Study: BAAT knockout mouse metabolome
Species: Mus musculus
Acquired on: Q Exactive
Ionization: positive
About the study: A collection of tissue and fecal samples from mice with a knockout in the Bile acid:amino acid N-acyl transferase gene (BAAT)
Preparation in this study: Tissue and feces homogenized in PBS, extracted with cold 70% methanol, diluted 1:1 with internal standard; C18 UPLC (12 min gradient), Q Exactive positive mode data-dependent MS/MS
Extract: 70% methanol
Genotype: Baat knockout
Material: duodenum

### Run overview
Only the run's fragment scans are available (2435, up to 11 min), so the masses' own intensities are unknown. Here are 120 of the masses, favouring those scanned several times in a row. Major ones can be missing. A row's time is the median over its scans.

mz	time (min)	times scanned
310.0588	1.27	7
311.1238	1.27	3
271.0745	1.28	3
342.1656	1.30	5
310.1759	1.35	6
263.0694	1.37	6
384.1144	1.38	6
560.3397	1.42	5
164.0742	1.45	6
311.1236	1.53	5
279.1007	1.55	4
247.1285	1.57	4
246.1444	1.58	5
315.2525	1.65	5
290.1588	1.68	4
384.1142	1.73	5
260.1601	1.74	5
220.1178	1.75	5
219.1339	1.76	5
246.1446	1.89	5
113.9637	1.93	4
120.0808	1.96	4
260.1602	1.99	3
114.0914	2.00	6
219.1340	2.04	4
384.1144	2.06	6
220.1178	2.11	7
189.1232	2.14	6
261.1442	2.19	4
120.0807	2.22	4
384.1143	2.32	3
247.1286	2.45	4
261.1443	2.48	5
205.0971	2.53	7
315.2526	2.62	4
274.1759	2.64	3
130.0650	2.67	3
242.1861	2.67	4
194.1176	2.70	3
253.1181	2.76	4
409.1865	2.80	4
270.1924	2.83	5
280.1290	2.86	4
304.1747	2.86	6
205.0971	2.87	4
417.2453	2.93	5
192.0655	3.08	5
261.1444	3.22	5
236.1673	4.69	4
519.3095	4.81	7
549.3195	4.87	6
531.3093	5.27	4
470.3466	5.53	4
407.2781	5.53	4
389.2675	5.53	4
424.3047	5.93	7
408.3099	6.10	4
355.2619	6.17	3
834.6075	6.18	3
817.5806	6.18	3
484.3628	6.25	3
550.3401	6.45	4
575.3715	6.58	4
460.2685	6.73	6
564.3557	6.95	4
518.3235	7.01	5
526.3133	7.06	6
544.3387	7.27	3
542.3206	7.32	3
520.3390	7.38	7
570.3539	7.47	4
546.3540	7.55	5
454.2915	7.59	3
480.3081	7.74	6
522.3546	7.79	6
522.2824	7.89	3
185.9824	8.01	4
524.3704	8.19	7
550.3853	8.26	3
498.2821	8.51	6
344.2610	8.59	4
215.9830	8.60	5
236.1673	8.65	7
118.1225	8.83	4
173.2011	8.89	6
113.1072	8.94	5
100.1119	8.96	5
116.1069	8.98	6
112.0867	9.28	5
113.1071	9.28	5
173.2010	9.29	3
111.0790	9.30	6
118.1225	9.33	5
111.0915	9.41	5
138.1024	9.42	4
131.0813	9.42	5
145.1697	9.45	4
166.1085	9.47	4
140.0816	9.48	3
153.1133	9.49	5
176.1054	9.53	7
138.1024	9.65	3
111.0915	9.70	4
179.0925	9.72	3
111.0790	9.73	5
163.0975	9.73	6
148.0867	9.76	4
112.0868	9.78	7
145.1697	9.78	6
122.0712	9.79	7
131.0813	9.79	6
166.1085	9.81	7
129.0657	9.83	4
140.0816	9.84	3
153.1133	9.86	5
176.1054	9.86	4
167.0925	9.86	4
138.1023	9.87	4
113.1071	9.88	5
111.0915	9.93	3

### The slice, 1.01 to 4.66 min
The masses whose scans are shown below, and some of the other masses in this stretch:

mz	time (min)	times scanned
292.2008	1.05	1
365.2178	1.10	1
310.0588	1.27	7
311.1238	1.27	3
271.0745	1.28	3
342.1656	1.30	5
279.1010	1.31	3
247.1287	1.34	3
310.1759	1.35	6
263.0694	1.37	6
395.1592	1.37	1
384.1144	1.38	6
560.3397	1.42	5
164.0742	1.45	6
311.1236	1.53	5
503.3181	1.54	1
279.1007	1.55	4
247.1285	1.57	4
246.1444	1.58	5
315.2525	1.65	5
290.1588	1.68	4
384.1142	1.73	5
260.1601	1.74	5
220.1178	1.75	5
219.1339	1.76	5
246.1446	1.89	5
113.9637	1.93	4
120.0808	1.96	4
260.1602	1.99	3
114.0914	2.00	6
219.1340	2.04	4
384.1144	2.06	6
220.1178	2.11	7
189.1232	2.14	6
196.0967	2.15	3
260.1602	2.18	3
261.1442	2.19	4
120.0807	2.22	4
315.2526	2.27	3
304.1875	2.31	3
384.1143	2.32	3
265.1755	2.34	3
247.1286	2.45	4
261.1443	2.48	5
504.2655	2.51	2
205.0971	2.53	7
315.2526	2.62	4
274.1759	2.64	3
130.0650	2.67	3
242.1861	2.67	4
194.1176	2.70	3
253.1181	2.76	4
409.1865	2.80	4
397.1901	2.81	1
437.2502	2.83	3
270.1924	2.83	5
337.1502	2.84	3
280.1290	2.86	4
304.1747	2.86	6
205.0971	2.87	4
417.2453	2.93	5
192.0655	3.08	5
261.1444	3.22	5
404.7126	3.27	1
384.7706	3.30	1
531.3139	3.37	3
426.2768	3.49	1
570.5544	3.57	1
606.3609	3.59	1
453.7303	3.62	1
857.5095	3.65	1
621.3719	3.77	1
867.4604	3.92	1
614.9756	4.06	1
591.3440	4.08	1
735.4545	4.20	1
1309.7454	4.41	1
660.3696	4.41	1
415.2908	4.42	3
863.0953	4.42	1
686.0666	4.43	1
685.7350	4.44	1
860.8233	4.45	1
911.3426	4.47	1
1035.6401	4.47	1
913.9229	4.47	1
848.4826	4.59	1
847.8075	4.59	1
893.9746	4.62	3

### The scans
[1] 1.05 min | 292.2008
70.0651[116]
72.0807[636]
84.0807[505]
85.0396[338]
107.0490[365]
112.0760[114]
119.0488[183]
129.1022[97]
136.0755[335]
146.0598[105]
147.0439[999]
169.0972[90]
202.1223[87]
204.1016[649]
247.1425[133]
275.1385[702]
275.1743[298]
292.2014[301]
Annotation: Ion C16H26N3O2+, likely [M+H]+ of C16H25N3O2; structure open.
Peaks: 292.2014 precursor; 275.1743 C16H23N2O2+ (NH3 lost); 204.1016 C12H14NO2+ (C4H12N2 lost); 202.1223 C13H16NO+ (C3H10N2O lost); 169.0972 C8H13N2O2+; 147.0439 C9H7O2+; 146.0598 C9H8NO+; 136.0755 C8H10NO+; 129.1022 C6H13N2O+; 119.0488 C8H7O+; 112.0760 C6H10NO+; 107.0490 C7H7O+; 85.0396 C3H5N2O+; 84.0807 C5H10N+; 72.0807 C4H10N+; 70.0651 C4H8N+
Structure candidates for C16H25N3O2 [M+H]+, most likely first: NCCCCNCCCNC(=O)C=Cc1ccc(O)cc1 (in silico), p=0.06; NCCCCNCCCNC(=O)C=Cc1cccc(O)c1 (in silico), p=0.05; CC(=O)c1cccc(C(=O)NCCCNCCCCN)c1 (in silico), p=0.04; p-Coumaroyl spermidine, NCCCNCCCCNC(=O)C=Cc1ccc(O)cc1, p=0.04; other, p=0.81

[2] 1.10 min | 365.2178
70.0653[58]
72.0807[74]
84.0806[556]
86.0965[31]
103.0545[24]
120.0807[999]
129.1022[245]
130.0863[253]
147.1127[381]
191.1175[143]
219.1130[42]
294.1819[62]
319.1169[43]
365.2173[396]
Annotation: Likely alanylphenylalanyllysine, CC(N)C(=O)NC(Cc1ccccc1)C(=O)NC(CCCCN)C(=O)O or a close isomer (C18H28N4O4, [M+H]+). Class: Polypeptides.
Peaks: 365.2173 precursor; 219.1130 C12H15N2O2+; 191.1175 C11H15N2O+; 147.1127 C6H15N2O2+; 130.0863 C6H12NO2+; 129.1022 C6H13N2O+; 120.0807 C8H10N+; 84.0806 C5H10N+; 72.0807 C4H10N+; 70.0653 C4H8N+

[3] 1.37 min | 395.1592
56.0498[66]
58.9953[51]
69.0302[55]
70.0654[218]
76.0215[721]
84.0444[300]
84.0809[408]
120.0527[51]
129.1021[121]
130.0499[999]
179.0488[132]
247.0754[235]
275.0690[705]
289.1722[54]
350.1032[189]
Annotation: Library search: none. Formula: undetermined. Fragments with one fitting formula: 130.0499 C5H8NO3+, 129.1021 C6H13N2O+, 84.0809 C5H10N+, 84.0444 C4H6NO+, 70.0654 C4H8N+, 56.0498 C3H6N+.

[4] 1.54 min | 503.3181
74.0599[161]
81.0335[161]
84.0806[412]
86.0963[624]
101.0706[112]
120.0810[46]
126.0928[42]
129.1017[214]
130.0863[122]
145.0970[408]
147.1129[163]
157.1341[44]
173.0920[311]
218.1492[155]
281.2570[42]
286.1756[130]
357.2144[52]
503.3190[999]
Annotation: Ion C22H43N6O7+, likely [M+H]+ of C22H42N6O7; structure open. Class: Carboxylic acids and derivatives.
Peaks: 503.3190 precursor; 286.1756 C13H24N3O4+; 218.1492 C9H20N3O3+; 173.0920 C7H13N2O3+; 157.1341 C8H17N2O+; 147.1129 C6H15N2O2+; 145.0970 C6H13N2O2+; 130.0863 C6H12NO2+; 129.1017 C6H13N2O+; 120.0810 C8H10N+; 101.0706 C4H9N2O+; 86.0963 C5H12N+; 84.0806 C5H10N+; 81.0335 C5H5O+; 74.0599 C3H8NO+

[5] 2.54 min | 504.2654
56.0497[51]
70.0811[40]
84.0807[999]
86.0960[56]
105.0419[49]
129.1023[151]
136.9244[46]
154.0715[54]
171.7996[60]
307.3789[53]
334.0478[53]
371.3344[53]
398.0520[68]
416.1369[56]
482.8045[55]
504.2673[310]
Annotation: Ion C21H38N5O9+, likely [M+H]+ of C21H37N5O9; structure open. Class: Polypeptides. A better scan would help confirm this.
Peaks: 504.2673 precursor; 129.1023 C6H13N2O+; 86.0960 C5H12N+; 84.0807 C5H10N+; 56.0497 C3H6N+

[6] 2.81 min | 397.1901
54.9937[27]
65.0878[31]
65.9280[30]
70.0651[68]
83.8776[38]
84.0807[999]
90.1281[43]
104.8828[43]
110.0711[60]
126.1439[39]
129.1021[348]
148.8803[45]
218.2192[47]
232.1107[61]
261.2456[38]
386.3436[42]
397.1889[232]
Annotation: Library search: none. Candidate ion formulas, none certain: C26H25N2O2+, score 0.23. Fragments with one fitting formula: 129.1021 C6H13N2O+, 110.0711 C5H8N3+, 84.0807 C5H10N+, 70.0651 C4H8N+.

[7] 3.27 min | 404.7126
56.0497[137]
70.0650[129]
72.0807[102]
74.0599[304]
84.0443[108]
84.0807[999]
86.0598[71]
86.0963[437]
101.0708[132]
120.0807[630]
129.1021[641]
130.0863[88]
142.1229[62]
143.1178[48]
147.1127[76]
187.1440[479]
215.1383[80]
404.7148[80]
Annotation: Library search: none. Formula: undetermined. Fragments with one fitting formula: 147.1127 C6H15N2O2+, 142.1229 C8H16NO+, 130.0863 C6H12NO2+, 129.1021 C6H13N2O+, 120.0807 C8H10N+, 101.0708 C4H9N2O+, 86.0963 C5H12N+, 86.0598 C4H8NO+, 84.0807 C5H10N+, 84.0443 C4H6NO+, 74.0599 C3H8NO+, 72.0807 C4H10N+, 70.0650 C4H8N+, 56.0497 C3H6N+.

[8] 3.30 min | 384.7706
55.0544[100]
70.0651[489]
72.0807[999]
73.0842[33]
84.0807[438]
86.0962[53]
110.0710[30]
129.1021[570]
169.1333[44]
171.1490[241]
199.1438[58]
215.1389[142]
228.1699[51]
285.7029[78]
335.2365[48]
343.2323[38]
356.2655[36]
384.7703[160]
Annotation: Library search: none. Formula: undetermined. Fragments with one fitting formula: 171.1490 C9H19N2O+, 129.1021 C6H13N2O+, 86.0962 C5H12N+, 84.0807 C5H10N+, 72.0807 C4H10N+, 70.0651 C4H8N+, 55.0544 C4H7+.

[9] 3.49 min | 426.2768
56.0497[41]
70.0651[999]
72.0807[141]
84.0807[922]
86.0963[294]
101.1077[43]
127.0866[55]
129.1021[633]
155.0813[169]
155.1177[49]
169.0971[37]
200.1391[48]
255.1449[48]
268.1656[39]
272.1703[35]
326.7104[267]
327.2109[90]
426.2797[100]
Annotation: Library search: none. Candidate ion formulas, none certain: C22H40N3O3S+, score 0.09. Fragments with one fitting formula: 155.0813 C7H11N2O2+, 129.1021 C6H13N2O+, 127.0866 C6H11N2O+, 86.0963 C5H12N+, 84.0807 C5H10N+, 72.0807 C4H10N+, 70.0651 C4H8N+.

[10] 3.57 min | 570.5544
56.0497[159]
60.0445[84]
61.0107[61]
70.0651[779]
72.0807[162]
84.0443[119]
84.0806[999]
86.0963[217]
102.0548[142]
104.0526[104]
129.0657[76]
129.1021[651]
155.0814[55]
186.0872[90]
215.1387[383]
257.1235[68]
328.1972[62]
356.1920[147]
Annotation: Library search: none. Formula: undetermined. Fragments with one fitting formula: 155.0814 C7H11N2O2+, 129.1021 C6H13N2O+, 129.0657 C5H9N2O2+, 102.0548 C4H8NO2+, 86.0963 C5H12N+, 84.0806 C5H10N+, 84.0443 C4H6NO+, 72.0807 C4H10N+, 70.0651 C4H8N+, 60.0445 C2H6NO+, 56.0497 C3H6N+.

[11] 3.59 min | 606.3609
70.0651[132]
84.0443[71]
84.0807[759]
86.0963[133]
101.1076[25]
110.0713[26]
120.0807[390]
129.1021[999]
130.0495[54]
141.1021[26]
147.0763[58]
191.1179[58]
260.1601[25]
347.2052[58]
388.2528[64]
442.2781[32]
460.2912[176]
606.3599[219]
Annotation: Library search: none. Formula: undetermined. Fragments with one fitting formula: 147.0763 C5H11N2O3+, 130.0495 C5H8NO3+, 129.1021 C6H13N2O+, 120.0807 C8H10N+, 86.0963 C5H12N+, 84.0807 C5H10N+, 84.0443 C4H6NO+, 70.0651 C4H8N+.

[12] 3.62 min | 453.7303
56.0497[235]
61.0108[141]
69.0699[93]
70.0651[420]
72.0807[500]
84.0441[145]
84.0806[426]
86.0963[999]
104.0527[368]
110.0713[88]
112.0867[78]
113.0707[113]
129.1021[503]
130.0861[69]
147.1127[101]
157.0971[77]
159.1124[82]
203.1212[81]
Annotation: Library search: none. Formula: undetermined. Fragments with one fitting formula: 159.1124 C7H15N2O2+, 157.0971 C7H13N2O2+, 147.1127 C6H15N2O2+, 130.0861 C6H12NO2+, 129.1021 C6H13N2O+, 113.0707 C5H9N2O+, 112.0867 C5H10N3+, 110.0713 C5H8N3+, 86.0963 C5H12N+, 84.0806 C5H10N+, 84.0441 C4H6NO+, 72.0807 C4H10N+, 70.0651 C4H8N+, 69.0699 C5H9+, 56.0497 C3H6N+.

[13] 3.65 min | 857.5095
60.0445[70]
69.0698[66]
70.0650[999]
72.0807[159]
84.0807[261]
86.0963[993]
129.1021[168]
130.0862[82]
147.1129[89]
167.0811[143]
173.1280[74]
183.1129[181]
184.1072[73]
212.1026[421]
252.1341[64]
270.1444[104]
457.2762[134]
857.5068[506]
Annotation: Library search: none. Formula: undetermined. Fragments with one fitting formula: 167.0811 C8H11N2O2+, 147.1129 C6H15N2O2+, 130.0862 C6H12NO2+, 129.1021 C6H13N2O+, 86.0963 C5H12N+, 84.0807 C5H10N+, 72.0807 C4H10N+, 70.0650 C4H8N+, 69.0698 C5H9+, 60.0445 C2H6NO+.

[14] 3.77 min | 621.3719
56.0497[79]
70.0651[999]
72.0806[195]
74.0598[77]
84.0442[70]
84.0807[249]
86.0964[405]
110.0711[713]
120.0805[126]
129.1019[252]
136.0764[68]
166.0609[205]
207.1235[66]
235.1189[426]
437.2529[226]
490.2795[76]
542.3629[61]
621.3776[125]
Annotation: Ion C29H49N8O7+, likely [M+H]+ of C29H48N8O7; structure open. Class: Polypeptides.
Peaks: 621.3776 precursor; 235.1189 C11H15N4O2+; 207.1235 C10H15N4O+; 166.0609 C7H8N3O2+; 136.0764 C8H10NO+; 129.1019 C6H13N2O+; 120.0805 C8H10N+; 110.0711 C5H8N3+; 86.0964 C5H12N+; 84.0807 C5H10N+; 84.0442 C4H6NO+; 74.0598 C3H8NO+; 72.0806 C4H10N+; 70.0651 C4H8N+; 56.0497 C3H6N+

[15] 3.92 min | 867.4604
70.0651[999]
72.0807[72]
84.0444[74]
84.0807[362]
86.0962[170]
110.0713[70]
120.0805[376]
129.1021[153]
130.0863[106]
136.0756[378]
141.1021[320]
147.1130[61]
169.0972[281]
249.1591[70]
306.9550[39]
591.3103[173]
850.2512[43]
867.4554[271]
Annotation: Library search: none. Formula: undetermined. Fragments with one fitting formula: 169.0972 C8H13N2O2+, 147.1130 C6H15N2O2+, 141.1021 C7H13N2O+, 136.0756 C8H10NO+, 130.0863 C6H12NO2+, 129.1021 C6H13N2O+, 120.0805 C8H10N+, 110.0713 C5H8N3+, 86.0962 C5H12N+, 84.0807 C5H10N+, 84.0444 C4H6NO+, 72.0807 C4H10N+, 70.0651 C4H8N+.

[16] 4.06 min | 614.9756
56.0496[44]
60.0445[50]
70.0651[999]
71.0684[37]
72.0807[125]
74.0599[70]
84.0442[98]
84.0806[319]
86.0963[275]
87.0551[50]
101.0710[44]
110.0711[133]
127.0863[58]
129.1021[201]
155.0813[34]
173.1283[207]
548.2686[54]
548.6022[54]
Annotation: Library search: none. Formula: undetermined. Fragments with one fitting formula: 173.1283 C8H17N2O2+, 129.1021 C6H13N2O+, 127.0863 C6H11N2O+, 110.0711 C5H8N3+, 87.0551 C3H7N2O+, 86.0963 C5H12N+, 84.0806 C5H10N+, 84.0442 C4H6NO+, 74.0599 C3H8NO+, 72.0807 C4H10N+, 70.0651 C4H8N+, 60.0445 C2H6NO+.

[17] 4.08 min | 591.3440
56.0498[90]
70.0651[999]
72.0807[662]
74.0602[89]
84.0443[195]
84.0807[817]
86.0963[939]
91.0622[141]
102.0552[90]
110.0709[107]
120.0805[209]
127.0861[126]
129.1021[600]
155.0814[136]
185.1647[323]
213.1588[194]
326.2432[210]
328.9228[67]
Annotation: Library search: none. Formula: undetermined. Fragments with one fitting formula: 155.0814 C7H11N2O2+, 129.1021 C6H13N2O+, 127.0861 C6H11N2O+, 120.0805 C8H10N+, 110.0709 C5H8N3+, 102.0552 C4H8NO2+, 86.0963 C5H12N+, 84.0807 C5H10N+, 84.0443 C4H6NO+, 74.0602 C3H8NO+, 72.0807 C4H10N+, 70.0651 C4H8N+, 56.0498 C3H6N+.

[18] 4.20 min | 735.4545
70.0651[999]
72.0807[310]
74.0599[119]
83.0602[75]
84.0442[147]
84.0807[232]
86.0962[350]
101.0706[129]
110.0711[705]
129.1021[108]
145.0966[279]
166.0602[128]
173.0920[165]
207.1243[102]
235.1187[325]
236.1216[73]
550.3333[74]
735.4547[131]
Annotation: Best ion formula, uncertain: C35H60N9O8+. What was isolated is the M+1 isotope of that ion.

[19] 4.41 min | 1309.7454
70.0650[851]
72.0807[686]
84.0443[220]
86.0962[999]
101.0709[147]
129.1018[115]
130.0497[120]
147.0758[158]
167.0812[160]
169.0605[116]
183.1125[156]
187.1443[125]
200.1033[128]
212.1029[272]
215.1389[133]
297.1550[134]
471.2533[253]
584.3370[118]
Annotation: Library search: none. Formula: undetermined. Fragments with one fitting formula: 169.0605 C7H9N2O3+, 167.0812 C8H11N2O2+, 147.0758 C5H11N2O3+, 130.0497 C5H8NO3+, 129.1018 C6H13N2O+, 101.0709 C4H9N2O+, 86.0962 C5H12N+, 84.0443 C4H6NO+, 72.0807 C4H10N+, 70.0650 C4H8N+.

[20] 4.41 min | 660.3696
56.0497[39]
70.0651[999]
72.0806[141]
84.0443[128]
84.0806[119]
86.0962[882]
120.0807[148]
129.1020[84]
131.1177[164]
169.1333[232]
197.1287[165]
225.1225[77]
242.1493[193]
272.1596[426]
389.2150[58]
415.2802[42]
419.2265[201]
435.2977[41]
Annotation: Ion C32H50N7O8+, likely [M+H]+ of C32H49N7O8; structure open. Class: Polypeptides.
Peaks: 272.1596 C12H22N3O4+; 242.1493 C11H20N3O3+; 225.1225 C11H17N2O3+; 197.1287 C10H17N2O2+; 169.1333 C9H17N2O+; 131.1177 C6H15N2O+; 129.1020 C6H13N2O+; 120.0807 C8H10N+; 86.0962 C5H12N+; 84.0806 C5H10N+; 84.0443 C4H6NO+; 72.0806 C4H10N+; 70.0651 C4H8N+
Structure candidates for C32H49N7O8 [M+H]+, most likely first: CC(C)CC(N)C(=O)NC(CCC(N)=O)C(=O)NC(Cc1ccccc1)C(=O)N1CCCC1C(=O)NC(C(=O)NCC(=O)O)C(C)C (in silico), p=0.15; other, p=0.85

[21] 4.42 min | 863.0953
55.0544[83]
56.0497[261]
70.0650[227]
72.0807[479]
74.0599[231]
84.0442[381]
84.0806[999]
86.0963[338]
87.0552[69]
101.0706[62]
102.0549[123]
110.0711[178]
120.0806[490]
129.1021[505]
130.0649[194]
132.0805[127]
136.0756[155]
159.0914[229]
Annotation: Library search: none. Formula: undetermined. Fragments with one fitting formula: 159.0914 C10H11N2+, 136.0756 C8H10NO+, 132.0805 C9H10N+, 130.0649 C9H8N+, 129.1021 C6H13N2O+, 120.0806 C8H10N+, 110.0711 C5H8N3+, 102.0549 C4H8NO2+, 101.0706 C4H9N2O+, 87.0552 C3H7N2O+, 86.0963 C5H12N+, 84.0806 C5H10N+, 84.0442 C4H6NO+, 74.0599 C3H8NO+, 72.0807 C4H10N+, 70.0650 C4H8N+, 56.0497 C3H6N+, 55.0544 C4H7+.

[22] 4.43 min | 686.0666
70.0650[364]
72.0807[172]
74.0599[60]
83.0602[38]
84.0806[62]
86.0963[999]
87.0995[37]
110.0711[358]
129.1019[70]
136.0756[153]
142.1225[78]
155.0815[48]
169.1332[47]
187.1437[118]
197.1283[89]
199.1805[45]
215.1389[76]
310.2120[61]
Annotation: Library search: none. Formula: undetermined. Fragments with one fitting formula: 142.1225 C8H16NO+, 136.0756 C8H10NO+, 129.1019 C6H13N2O+, 110.0711 C5H8N3+, 86.0963 C5H12N+, 84.0806 C5H10N+, 74.0599 C3H8NO+, 72.0807 C4H10N+, 70.0650 C4H8N+.

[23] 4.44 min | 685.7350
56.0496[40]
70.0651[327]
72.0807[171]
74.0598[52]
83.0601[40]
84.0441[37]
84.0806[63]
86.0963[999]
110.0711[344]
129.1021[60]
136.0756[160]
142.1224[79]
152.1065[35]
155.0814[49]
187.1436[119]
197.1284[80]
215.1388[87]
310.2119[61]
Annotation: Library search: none. Formula: undetermined. Fragments with one fitting formula: 142.1224 C8H16NO+, 136.0756 C8H10NO+, 129.1021 C6H13N2O+, 110.0711 C5H8N3+, 86.0963 C5H12N+, 84.0806 C5H10N+, 74.0598 C3H8NO+, 72.0807 C4H10N+, 70.0651 C4H8N+.

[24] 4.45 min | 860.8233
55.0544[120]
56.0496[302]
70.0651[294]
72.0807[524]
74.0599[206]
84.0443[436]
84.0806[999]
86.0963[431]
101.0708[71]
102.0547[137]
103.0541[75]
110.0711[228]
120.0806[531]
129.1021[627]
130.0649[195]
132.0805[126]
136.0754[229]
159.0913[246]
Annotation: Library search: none. Formula: undetermined. Fragments with one fitting formula: 159.0913 C10H11N2+, 136.0754 C8H10NO+, 132.0805 C9H10N+, 130.0649 C9H8N+, 129.1021 C6H13N2O+, 120.0806 C8H10N+, 110.0711 C5H8N3+, 103.0541 C8H7+, 102.0547 C4H8NO2+, 101.0708 C4H9N2O+, 86.0963 C5H12N+, 84.0806 C5H10N+, 84.0443 C4H6NO+, 74.0599 C3H8NO+, 72.0807 C4H10N+, 70.0651 C4H8N+, 56.0496 C3H6N+, 55.0544 C4H7+.

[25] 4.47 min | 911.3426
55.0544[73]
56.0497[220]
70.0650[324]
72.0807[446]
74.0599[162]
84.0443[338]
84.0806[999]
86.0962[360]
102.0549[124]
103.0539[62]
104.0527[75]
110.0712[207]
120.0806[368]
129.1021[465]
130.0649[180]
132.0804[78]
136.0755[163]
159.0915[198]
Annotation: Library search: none. Formula: undetermined. Fragments with one fitting formula: 159.0915 C10H11N2+, 136.0755 C8H10NO+, 132.0804 C9H10N+, 130.0649 C9H8N+, 129.1021 C6H13N2O+, 120.0806 C8H10N+, 110.0712 C5H8N3+, 103.0539 C8H7+, 102.0549 C4H8NO2+, 86.0962 C5H12N+, 84.0806 C5H10N+, 84.0443 C4H6NO+, 74.0599 C3H8NO+, 72.0807 C4H10N+, 70.0650 C4H8N+, 56.0497 C3H6N+, 55.0544 C4H7+.

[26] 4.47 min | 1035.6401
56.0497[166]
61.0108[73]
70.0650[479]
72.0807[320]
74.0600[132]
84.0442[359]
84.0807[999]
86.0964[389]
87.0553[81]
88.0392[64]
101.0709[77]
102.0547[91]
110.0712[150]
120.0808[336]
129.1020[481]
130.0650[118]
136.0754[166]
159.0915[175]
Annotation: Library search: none. Formula: undetermined. Fragments with one fitting formula: 159.0915 C10H11N2+, 136.0754 C8H10NO+, 130.0650 C9H8N+, 129.1020 C6H13N2O+, 120.0808 C8H10N+, 110.0712 C5H8N3+, 102.0547 C4H8NO2+, 101.0709 C4H9N2O+, 88.0392 C3H6NO2+, 87.0553 C3H7N2O+, 86.0964 C5H12N+, 84.0807 C5H10N+, 84.0442 C4H6NO+, 74.0600 C3H8NO+, 72.0807 C4H10N+, 70.0650 C4H8N+, 56.0497 C3H6N+.

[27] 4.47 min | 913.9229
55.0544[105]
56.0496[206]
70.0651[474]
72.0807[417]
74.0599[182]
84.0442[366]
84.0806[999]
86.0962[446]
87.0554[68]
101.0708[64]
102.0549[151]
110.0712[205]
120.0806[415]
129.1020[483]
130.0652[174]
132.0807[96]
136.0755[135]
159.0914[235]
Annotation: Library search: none. Formula: undetermined. Fragments with one fitting formula: 159.0914 C10H11N2+, 136.0755 C8H10NO+, 132.0807 C9H10N+, 130.0652 C9H8N+, 129.1020 C6H13N2O+, 120.0806 C8H10N+, 110.0712 C5H8N3+, 102.0549 C4H8NO2+, 101.0708 C4H9N2O+, 87.0554 C3H7N2O+, 86.0962 C5H12N+, 84.0806 C5H10N+, 84.0442 C4H6NO+, 74.0599 C3H8NO+, 72.0807 C4H10N+, 70.0651 C4H8N+, 56.0496 C3H6N+, 55.0544 C4H7+.

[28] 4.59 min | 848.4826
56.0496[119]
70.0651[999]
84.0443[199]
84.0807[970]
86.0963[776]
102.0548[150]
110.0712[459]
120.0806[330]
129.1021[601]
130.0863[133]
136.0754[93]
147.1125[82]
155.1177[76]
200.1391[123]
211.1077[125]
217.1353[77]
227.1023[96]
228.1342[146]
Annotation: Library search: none. Formula: undetermined. Fragments with one fitting formula: 155.1177 C8H15N2O+, 147.1125 C6H15N2O2+, 136.0754 C8H10NO+, 130.0863 C6H12NO2+, 129.1021 C6H13N2O+, 120.0806 C8H10N+, 110.0712 C5H8N3+, 102.0548 C4H8NO2+, 86.0963 C5H12N+, 84.0807 C5H10N+, 84.0443 C4H6NO+, 70.0651 C4H8N+, 56.0496 C3H6N+.

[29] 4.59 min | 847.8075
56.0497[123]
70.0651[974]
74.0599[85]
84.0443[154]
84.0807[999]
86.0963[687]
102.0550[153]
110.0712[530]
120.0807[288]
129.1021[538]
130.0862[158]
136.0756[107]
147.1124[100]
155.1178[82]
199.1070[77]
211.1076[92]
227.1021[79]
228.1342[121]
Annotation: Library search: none. Formula: undetermined. Fragments with one fitting formula: 155.1178 C8H15N2O+, 147.1124 C6H15N2O2+, 136.0756 C8H10NO+, 130.0862 C6H12NO2+, 129.1021 C6H13N2O+, 120.0807 C8H10N+, 110.0712 C5H8N3+, 102.0550 C4H8NO2+, 86.0963 C5H12N+, 84.0807 C5H10N+, 84.0443 C4H6NO+, 74.0599 C3H8NO+, 70.0651 C4H8N+, 56.0497 C3H6N+.

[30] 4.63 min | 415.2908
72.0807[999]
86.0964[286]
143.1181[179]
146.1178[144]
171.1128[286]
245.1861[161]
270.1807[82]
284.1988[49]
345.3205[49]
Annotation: Ion C20H39N4O5+, likely [M+H]+ of C20H38N4O5; structure open. Class: Polypeptides.
Peaks: 270.1807 C13H24N3O3+; 245.1861 C12H25N2O3+; 171.1128 C8H15N2O2+; 146.1178 C7H16NO2+; 143.1181 C7H15N2O+; 86.0964 C5H12N+; 72.0807 C4H10N+
Structure candidates for C20H38N4O5 [M+H]+, most likely first: COC(=O)C(CC(C)C)NC(=O)C(NC(=O)C(C)NC(=O)C(N)C(C)C)C(C)C (in silico), p=0.08; COC(=O)C(CC(C)C)NC(=O)C(NC(=O)C(NC(=O)C(C)N)C(C)C)C(C)C (in silico), p=0.03; CCC(C)C(NC(=O)CN)C(=O)NC(C(=O)NC(C(=O)OC)C(C)CC)C(C)C (in silico), p=0.03; other, p=0.86

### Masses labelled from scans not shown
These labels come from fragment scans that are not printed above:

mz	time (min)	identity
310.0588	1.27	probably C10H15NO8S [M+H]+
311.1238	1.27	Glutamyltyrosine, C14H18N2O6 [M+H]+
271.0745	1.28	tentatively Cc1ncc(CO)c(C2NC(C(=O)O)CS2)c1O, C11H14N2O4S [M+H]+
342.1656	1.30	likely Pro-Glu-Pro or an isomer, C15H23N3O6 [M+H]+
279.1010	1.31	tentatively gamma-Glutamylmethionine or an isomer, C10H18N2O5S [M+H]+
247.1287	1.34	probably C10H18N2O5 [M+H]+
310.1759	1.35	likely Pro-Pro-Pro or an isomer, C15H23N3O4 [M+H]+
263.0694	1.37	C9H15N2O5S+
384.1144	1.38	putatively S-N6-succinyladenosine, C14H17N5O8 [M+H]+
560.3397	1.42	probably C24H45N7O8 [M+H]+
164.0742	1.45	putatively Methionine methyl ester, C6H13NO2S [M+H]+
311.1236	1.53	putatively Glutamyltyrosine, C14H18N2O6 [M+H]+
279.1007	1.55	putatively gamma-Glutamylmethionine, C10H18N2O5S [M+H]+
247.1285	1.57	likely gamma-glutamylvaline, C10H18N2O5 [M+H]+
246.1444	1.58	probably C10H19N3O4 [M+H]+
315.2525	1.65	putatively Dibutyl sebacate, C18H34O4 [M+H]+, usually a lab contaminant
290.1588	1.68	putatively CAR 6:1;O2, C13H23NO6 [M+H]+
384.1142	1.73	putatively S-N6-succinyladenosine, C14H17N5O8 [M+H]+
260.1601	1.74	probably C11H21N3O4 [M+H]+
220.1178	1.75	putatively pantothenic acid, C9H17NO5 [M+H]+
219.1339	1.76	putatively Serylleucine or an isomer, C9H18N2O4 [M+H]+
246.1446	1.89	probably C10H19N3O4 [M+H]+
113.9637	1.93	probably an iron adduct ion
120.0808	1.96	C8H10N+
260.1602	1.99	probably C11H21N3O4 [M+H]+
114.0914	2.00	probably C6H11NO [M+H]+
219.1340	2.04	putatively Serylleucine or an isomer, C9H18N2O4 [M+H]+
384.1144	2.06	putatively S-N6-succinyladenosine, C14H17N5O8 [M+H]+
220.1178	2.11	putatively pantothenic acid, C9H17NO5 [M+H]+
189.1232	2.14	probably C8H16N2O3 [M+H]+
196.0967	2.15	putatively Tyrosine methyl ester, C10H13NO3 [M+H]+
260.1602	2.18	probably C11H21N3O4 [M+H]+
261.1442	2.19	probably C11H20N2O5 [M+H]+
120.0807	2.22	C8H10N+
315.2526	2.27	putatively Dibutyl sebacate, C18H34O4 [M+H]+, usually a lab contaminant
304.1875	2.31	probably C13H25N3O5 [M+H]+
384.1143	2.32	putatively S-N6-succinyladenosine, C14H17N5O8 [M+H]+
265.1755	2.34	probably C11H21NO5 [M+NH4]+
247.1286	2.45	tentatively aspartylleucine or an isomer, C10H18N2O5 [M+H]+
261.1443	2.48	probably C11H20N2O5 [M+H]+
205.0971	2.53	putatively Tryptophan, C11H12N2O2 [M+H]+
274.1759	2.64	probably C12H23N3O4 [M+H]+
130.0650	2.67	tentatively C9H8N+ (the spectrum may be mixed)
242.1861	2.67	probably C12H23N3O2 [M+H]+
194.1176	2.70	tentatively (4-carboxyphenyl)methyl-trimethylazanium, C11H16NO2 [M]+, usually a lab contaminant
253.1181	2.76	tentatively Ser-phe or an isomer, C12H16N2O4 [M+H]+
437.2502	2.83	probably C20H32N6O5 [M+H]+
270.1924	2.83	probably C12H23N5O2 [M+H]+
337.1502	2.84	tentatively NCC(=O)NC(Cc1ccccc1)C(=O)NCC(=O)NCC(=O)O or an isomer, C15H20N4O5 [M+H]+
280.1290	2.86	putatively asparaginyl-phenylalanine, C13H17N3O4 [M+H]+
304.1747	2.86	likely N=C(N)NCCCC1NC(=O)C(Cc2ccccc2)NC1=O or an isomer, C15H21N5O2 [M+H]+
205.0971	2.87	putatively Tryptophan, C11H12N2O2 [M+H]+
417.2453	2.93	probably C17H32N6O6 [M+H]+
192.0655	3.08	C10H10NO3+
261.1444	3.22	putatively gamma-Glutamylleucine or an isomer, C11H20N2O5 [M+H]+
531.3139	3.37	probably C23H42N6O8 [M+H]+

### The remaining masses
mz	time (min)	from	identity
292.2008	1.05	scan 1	probably C16H25N3O2 [M+H]+
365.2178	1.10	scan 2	likely alanylphenylalanyllysine or an isomer, C18H28N4O4 [M+H]+
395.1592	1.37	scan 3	unknown
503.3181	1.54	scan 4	probably C22H42N6O7 [M+H]+
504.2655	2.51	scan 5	probably C21H37N5O9 [M+H]+
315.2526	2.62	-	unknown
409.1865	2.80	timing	probably [2M+H]+ of the molecule that gives 205.0971 (putatively Tryptophan)
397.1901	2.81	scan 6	unknown
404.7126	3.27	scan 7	unknown
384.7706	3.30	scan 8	unknown
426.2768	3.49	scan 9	unknown
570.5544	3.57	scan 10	unknown
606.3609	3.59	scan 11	unknown
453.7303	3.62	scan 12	unknown
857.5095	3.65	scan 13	unknown
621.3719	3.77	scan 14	probably C29H48N8O7 [M+H]+
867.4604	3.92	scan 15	unknown
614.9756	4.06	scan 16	unknown
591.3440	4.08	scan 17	unknown
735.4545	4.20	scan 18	perhaps an isotope peak of C35H60N9O8+
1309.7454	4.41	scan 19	unknown
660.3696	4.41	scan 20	probably C32H49N7O8 [M+H]+
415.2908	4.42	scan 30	probably C20H38N4O5 [M+H]+
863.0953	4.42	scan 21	unknown
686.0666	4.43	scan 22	unknown
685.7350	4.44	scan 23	unknown
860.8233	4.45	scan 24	unknown
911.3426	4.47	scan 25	unknown
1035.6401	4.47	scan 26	unknown
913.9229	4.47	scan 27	unknown
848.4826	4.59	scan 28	unknown
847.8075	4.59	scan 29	unknown
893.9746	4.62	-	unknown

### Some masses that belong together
- At 2.87 min, 2 masses probably come from one molecule, putatively Tryptophan (C11H12N2O2): 205.0971 [M+H]+ and 409.1865 [2M+H]+.